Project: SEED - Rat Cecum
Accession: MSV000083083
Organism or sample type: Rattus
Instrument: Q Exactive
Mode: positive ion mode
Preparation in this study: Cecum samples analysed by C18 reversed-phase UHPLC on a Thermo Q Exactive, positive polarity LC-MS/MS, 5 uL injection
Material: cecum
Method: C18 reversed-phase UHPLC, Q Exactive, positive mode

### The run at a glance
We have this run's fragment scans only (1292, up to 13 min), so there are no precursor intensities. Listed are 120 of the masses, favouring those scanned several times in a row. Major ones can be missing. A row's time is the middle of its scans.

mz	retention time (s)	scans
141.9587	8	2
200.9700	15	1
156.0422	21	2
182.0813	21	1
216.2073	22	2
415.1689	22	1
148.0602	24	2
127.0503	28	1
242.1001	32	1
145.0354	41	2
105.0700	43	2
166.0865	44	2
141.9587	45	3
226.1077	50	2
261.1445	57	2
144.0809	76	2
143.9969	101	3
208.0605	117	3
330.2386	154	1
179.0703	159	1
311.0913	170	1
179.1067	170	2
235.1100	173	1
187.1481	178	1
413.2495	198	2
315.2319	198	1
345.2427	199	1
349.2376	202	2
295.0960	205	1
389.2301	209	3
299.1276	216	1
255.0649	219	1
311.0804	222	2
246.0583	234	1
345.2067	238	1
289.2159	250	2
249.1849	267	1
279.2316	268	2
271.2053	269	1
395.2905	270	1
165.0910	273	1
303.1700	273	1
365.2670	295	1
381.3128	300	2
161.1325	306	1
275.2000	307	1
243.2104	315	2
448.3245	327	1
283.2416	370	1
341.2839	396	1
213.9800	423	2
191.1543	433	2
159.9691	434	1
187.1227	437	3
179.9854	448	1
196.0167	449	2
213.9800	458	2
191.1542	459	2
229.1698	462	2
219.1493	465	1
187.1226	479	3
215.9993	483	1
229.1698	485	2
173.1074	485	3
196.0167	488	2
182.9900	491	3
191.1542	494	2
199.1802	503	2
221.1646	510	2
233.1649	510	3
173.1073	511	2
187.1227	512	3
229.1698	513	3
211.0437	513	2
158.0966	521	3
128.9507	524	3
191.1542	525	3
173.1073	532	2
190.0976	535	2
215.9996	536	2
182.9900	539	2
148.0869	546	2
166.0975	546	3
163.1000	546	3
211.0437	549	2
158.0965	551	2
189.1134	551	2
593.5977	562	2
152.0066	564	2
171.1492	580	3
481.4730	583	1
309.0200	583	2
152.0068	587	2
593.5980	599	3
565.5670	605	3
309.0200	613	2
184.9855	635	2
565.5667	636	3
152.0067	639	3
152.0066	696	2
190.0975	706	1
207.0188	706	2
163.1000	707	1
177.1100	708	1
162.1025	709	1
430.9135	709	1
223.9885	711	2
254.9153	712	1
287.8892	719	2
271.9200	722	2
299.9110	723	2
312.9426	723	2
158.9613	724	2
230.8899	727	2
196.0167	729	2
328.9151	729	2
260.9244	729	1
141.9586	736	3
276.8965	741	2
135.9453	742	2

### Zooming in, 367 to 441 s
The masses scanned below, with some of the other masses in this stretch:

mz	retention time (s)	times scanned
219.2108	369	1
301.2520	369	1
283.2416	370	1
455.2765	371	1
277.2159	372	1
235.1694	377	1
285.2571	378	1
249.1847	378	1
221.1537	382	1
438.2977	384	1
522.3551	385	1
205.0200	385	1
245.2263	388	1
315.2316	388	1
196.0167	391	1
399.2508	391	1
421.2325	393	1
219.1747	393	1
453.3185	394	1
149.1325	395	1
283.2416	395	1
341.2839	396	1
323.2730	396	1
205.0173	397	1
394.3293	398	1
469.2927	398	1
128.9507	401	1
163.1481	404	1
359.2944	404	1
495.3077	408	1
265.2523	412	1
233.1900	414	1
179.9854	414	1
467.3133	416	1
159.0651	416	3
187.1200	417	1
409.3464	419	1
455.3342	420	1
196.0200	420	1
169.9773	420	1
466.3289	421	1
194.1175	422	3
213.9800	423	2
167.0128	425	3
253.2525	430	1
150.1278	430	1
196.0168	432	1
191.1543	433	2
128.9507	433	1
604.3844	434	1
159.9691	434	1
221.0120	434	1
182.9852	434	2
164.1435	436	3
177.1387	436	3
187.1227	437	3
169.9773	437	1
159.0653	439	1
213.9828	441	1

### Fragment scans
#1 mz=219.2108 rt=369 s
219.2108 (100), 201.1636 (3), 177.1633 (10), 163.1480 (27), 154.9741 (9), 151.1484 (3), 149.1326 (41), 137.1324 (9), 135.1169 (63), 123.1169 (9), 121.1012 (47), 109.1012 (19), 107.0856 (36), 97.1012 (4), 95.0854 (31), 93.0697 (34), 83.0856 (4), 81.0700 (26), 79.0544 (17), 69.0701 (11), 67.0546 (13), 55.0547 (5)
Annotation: The ion is C16H27+. Confidence 1.00.

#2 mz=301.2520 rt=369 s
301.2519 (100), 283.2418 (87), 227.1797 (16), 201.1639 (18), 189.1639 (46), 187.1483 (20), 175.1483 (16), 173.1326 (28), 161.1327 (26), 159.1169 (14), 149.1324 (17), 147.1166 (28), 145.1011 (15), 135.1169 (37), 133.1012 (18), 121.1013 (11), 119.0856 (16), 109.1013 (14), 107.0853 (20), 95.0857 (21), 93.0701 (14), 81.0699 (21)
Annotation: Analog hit: Androsterone | CC12CCC3C(CCC4CC(O)CCC43C)C1CCC2=O | [M+H-H2O]+ | delta +28.0313 | +C2H4. (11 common, 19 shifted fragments) Ion formula C21H33O+. The link is tentative.

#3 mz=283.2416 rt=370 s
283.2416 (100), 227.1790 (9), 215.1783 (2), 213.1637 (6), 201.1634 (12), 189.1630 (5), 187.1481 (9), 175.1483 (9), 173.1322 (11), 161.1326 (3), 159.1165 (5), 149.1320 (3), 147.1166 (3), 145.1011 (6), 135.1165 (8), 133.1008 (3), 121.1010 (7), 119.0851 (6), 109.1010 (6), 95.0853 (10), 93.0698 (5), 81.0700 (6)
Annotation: The ion is C21H31+. Confidence 0.95.
Candidates for C21H34O2 [M+H-2H2O]+, with the chance of each: C=CC1CCC2C3C(O)CC4CC(O)CCC4(C)C3CCC12C, p=0.16; C=CC1CCC2C3CCC4CC(O)CCC4(C)C3CC(O)C12C, p=0.09; not listed, p=0.75

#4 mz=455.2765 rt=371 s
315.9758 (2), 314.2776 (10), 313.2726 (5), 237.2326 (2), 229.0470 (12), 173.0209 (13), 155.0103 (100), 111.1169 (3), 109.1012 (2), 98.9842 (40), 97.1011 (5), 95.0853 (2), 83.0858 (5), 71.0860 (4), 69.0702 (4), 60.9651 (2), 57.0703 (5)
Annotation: C21H44O8P+; most likely C21H43O8P as [M+H]+. No structure assigned. Confidence 0.96. Likely class: Glycerophospholipids.

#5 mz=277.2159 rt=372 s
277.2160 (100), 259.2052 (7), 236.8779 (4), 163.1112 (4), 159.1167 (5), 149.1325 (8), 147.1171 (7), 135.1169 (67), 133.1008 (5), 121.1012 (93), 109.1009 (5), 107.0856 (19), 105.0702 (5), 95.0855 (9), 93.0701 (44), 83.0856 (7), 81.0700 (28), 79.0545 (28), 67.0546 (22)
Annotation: The ion is C18H29O2+. Confidence 1.00. Likely class: Fatty Acyls.

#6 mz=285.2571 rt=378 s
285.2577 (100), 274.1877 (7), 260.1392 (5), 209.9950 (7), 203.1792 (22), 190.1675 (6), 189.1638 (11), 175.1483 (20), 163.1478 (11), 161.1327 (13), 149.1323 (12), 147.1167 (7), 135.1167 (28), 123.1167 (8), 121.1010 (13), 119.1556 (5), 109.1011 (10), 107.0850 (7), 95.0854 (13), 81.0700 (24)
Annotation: The ion is C21H33+. Confidence 1.00.
Candidates, with the chance of each: pregnanediol, CC(O)C1CCC2C3CCC4CC(O)CCC4(C)C3CCC12C as [M+H-2H2O]+, p=0.46; 5alpha-pregnene-3beta-ol, C=CC1CCC2C3CCC4CC(O)CCC4(C)C3CCC12C as [M+H-H2O]+, p=0.04; not listed, p=0.50

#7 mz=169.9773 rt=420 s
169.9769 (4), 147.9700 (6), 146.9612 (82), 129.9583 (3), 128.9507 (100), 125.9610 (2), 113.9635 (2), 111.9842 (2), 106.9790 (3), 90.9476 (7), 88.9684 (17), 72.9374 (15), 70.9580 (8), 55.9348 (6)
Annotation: Reads as inorganic or metal-containing ion. Confidence 0.80.

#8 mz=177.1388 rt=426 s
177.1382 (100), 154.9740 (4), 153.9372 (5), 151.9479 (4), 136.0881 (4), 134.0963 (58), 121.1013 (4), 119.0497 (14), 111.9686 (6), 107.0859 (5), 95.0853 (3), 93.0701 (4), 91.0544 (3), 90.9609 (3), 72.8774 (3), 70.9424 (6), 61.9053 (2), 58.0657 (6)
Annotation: C11H17N2+; most likely C11H16N2 as [M+H]+. No structure assigned. Confidence 0.85.
Candidates for C11H16N2 [M+H]+, with the chance of each: 1-(3-Methylphenyl)piperazine, Cc1cccc(N2CCNCC2)c1, p=0.20; 1-(4-methylphenyl)piperazine, Cc1ccc(N2CCNCC2)cc1, p=0.05; Ortho-Methylphenylpiperazine, Cc1ccccc1N1CCNCC1, p=0.03; 1-methyl-3-phenylpiperazine, CN1CCNC(c2ccccc2)C1, p=0.03; not listed, p=0.69

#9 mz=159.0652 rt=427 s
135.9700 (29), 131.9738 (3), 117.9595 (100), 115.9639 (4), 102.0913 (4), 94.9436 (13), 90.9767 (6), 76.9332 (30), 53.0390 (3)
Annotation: Reads as inorganic or metal-containing ion. Confidence 0.80.

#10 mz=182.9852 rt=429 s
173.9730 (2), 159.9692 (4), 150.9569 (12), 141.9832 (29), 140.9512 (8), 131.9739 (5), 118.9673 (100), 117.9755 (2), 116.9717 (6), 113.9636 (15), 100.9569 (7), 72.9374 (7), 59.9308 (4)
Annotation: Reads as inorganic or metal-containing ion. Confidence 0.80.

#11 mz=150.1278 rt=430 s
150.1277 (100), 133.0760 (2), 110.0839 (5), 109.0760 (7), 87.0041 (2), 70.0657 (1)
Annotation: Ion formula probably C10H16N+.

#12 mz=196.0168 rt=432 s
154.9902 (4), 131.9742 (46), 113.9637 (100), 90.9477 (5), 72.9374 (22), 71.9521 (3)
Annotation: Reads as inorganic or metal-containing ion. Confidence 0.80.

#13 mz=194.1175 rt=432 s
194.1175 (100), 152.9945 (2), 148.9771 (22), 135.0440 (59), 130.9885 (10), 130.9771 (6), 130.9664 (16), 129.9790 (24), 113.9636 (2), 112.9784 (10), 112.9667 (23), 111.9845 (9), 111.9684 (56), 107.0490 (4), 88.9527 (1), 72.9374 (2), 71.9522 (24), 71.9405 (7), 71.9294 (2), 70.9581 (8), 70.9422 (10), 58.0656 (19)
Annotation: C11H16NO2+; most likely C11H16NO2 as [M]+. No structure assigned. Some main peaks are unassigned, so the spectrum may be mixed.

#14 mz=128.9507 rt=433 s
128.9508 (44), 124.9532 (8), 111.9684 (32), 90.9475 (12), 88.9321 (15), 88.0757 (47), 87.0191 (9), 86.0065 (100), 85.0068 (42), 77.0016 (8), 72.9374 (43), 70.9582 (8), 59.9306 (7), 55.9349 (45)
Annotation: Likely iron adduct ion: FeC2H3NO2+. This scan alone may not settle the call. Confidence 0.95.

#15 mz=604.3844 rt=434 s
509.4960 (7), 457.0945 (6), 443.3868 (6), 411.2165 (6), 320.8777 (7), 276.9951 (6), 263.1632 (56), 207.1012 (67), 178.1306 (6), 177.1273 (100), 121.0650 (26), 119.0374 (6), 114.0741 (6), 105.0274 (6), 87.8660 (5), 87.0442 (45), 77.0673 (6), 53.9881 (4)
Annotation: [M+NH4]+ of C34H50O8, probably Cc1cc(CCC(=O)OCCOCCOCCOC(=O)CCc2cc(C)c(O)c(C(C)(C)C)c2)cc(C(C)(C)C)c1O. Confidence 0.82. Likely class: Benzene and substituted derivatives.
Candidates for C34H50O8 [M+NH4]+, with the chance of each: Cc1cc(CCC(=O)OCCOCCOCCOC(=O)CCc2cc(C)c(O)c(C(C)(C)C)c2)cc(C(C)(C)C)c1O, p=0.82; not listed, p=0.18

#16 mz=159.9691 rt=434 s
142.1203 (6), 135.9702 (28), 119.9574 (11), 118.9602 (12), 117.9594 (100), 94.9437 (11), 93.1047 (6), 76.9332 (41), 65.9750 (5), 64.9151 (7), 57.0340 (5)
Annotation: Reads as inorganic or metal-containing ion. Confidence 0.80.

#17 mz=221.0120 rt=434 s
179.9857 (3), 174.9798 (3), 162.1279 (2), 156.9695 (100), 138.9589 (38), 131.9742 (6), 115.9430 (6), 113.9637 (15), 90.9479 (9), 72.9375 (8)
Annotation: Reads as inorganic or metal-containing ion. Confidence 0.80.

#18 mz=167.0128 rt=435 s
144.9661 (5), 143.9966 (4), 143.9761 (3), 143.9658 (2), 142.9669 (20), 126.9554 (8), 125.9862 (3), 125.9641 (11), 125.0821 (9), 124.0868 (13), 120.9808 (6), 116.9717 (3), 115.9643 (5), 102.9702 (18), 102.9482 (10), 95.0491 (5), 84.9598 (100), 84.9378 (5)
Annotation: Reads as inorganic or metal-containing ion. Confidence 0.80.

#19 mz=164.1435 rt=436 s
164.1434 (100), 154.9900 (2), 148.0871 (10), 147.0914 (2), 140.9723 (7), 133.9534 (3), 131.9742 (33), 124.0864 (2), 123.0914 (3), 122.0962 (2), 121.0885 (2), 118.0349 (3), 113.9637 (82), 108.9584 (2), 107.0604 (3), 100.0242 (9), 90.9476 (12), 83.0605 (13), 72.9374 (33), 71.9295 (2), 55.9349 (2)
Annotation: Reads as inorganic or metal-containing ion. Confidence 0.80.

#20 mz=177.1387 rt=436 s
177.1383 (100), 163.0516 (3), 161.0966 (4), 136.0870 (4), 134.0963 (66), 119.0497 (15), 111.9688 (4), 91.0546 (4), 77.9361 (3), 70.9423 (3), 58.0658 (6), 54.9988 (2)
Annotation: C11H17N2+; most likely C11H16N2 as [M+H]+. No structure assigned. Confidence 0.87.
Candidates for C11H16N2 [M+H]+, with the chance of each: 1-(3-Methylphenyl)piperazine, Cc1cccc(N2CCNCC2)c1, p=0.20; 1-(4-methylphenyl)piperazine, Cc1ccc(N2CCNCC2)cc1, p=0.05; Ortho-Methylphenylpiperazine, Cc1ccccc1N1CCNCC1, p=0.03; 1-methyl-3-phenylpiperazine, CN1CCNC(c2ccccc2)C1, p=0.03; not listed, p=0.69

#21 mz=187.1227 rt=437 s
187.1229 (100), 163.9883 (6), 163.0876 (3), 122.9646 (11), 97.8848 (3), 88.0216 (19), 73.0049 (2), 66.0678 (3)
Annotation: Ion formula probably C12H15N2+. This scan alone may not settle the call.

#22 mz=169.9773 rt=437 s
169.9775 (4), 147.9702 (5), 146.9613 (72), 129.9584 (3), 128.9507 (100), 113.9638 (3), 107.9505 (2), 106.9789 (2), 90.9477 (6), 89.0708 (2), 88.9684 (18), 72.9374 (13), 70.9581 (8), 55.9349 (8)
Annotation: Reads as inorganic or metal-containing ion. Confidence 0.80.

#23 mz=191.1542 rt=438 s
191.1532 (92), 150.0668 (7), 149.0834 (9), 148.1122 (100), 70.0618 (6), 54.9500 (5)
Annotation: C12H19N2+; most likely C12H18N2 as [M+H]+. No structure assigned. This scan alone may not settle the call. Confidence 0.79.

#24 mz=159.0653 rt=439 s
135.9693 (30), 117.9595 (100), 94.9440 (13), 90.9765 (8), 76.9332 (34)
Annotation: Reads as inorganic or metal-containing ion. Confidence 0.80.

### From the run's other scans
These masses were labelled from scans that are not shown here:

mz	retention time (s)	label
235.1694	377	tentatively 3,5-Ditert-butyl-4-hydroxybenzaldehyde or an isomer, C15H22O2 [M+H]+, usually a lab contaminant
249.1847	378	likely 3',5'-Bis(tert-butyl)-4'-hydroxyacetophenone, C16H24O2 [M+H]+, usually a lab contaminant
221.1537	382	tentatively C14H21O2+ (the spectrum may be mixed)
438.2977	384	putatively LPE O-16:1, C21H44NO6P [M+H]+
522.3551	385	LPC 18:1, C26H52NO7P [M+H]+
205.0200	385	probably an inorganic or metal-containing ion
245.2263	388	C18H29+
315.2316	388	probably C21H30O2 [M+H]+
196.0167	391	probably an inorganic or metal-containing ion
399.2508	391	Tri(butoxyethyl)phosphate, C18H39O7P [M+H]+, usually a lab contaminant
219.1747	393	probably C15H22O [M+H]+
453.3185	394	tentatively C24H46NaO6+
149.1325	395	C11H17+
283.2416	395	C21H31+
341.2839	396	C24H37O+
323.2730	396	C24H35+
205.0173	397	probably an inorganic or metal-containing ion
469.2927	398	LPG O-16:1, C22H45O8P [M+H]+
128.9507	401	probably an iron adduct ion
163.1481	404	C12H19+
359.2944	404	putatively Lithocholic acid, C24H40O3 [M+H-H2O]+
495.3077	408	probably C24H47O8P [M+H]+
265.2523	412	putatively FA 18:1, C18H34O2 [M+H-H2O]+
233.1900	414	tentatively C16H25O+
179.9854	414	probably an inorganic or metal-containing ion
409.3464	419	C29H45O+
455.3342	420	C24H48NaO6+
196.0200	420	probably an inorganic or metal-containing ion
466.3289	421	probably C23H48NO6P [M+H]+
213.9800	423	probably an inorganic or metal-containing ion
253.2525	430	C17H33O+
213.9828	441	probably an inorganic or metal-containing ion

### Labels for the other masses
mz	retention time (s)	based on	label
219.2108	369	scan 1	C16H27+
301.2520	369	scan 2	C21H33O+
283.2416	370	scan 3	C21H31+
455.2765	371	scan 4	probably C21H43O8P [M+H]+
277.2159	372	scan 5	C18H29O2+
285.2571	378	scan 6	C21H33+
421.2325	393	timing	probably [M+Na]+ of the molecule that gives 399.2508 (Tri(butoxyethyl)phosphate), usually a lab contaminant
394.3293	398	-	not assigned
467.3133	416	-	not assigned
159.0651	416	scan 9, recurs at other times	probably an inorganic or metal-containing ion (perhaps background, or a peak's tail)
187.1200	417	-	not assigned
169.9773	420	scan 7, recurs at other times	probably an inorganic or metal-containing ion (perhaps background, or a peak's tail)
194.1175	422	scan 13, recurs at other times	probably C11H16NO2 [M]+ (the spectrum may be mixed) (perhaps background, or a peak's tail)
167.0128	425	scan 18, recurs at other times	probably an inorganic or metal-containing ion (perhaps background, or a peak's tail)
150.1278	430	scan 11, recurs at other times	tentatively C10H16N+ (perhaps background, or a peak's tail)
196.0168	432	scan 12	probably an inorganic or metal-containing ion
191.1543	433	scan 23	probably C12H18N2 [M+H]+
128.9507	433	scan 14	probably an iron adduct ion
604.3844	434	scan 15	likely Cc1cc(CCC(=O)OCCOCCOCCOC(=O)CCc2cc(C)c(O)c(C(C)(C)C)c2)cc(C(C)(C)C)c1O, C34H50O8 [M+NH4]+, usually a lab contaminant
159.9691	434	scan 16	probably an inorganic or metal-containing ion
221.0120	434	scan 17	probably an inorganic or metal-containing ion
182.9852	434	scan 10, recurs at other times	probably an inorganic or metal-containing ion (perhaps background, or a peak's tail)
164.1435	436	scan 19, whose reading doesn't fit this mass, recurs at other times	not assigned (perhaps background, or a peak's tail)
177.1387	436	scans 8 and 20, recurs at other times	probably C11H16N2 [M+H]+ (perhaps background, or a peak's tail)
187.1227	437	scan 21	tentatively C12H15N2+
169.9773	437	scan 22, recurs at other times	probably an inorganic or metal-containing ion (perhaps background, or a peak's tail)
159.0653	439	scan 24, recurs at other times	probably an inorganic or metal-containing ion (perhaps background, or a peak's tail)

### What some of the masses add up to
- At 391 s, 2 masses probably come from one molecule, Tri(butoxyethyl)phosphate (C18H39O7P), usually a lab contaminant: 399.2508 [M+H]+ and 421.2325 [M+Na]+.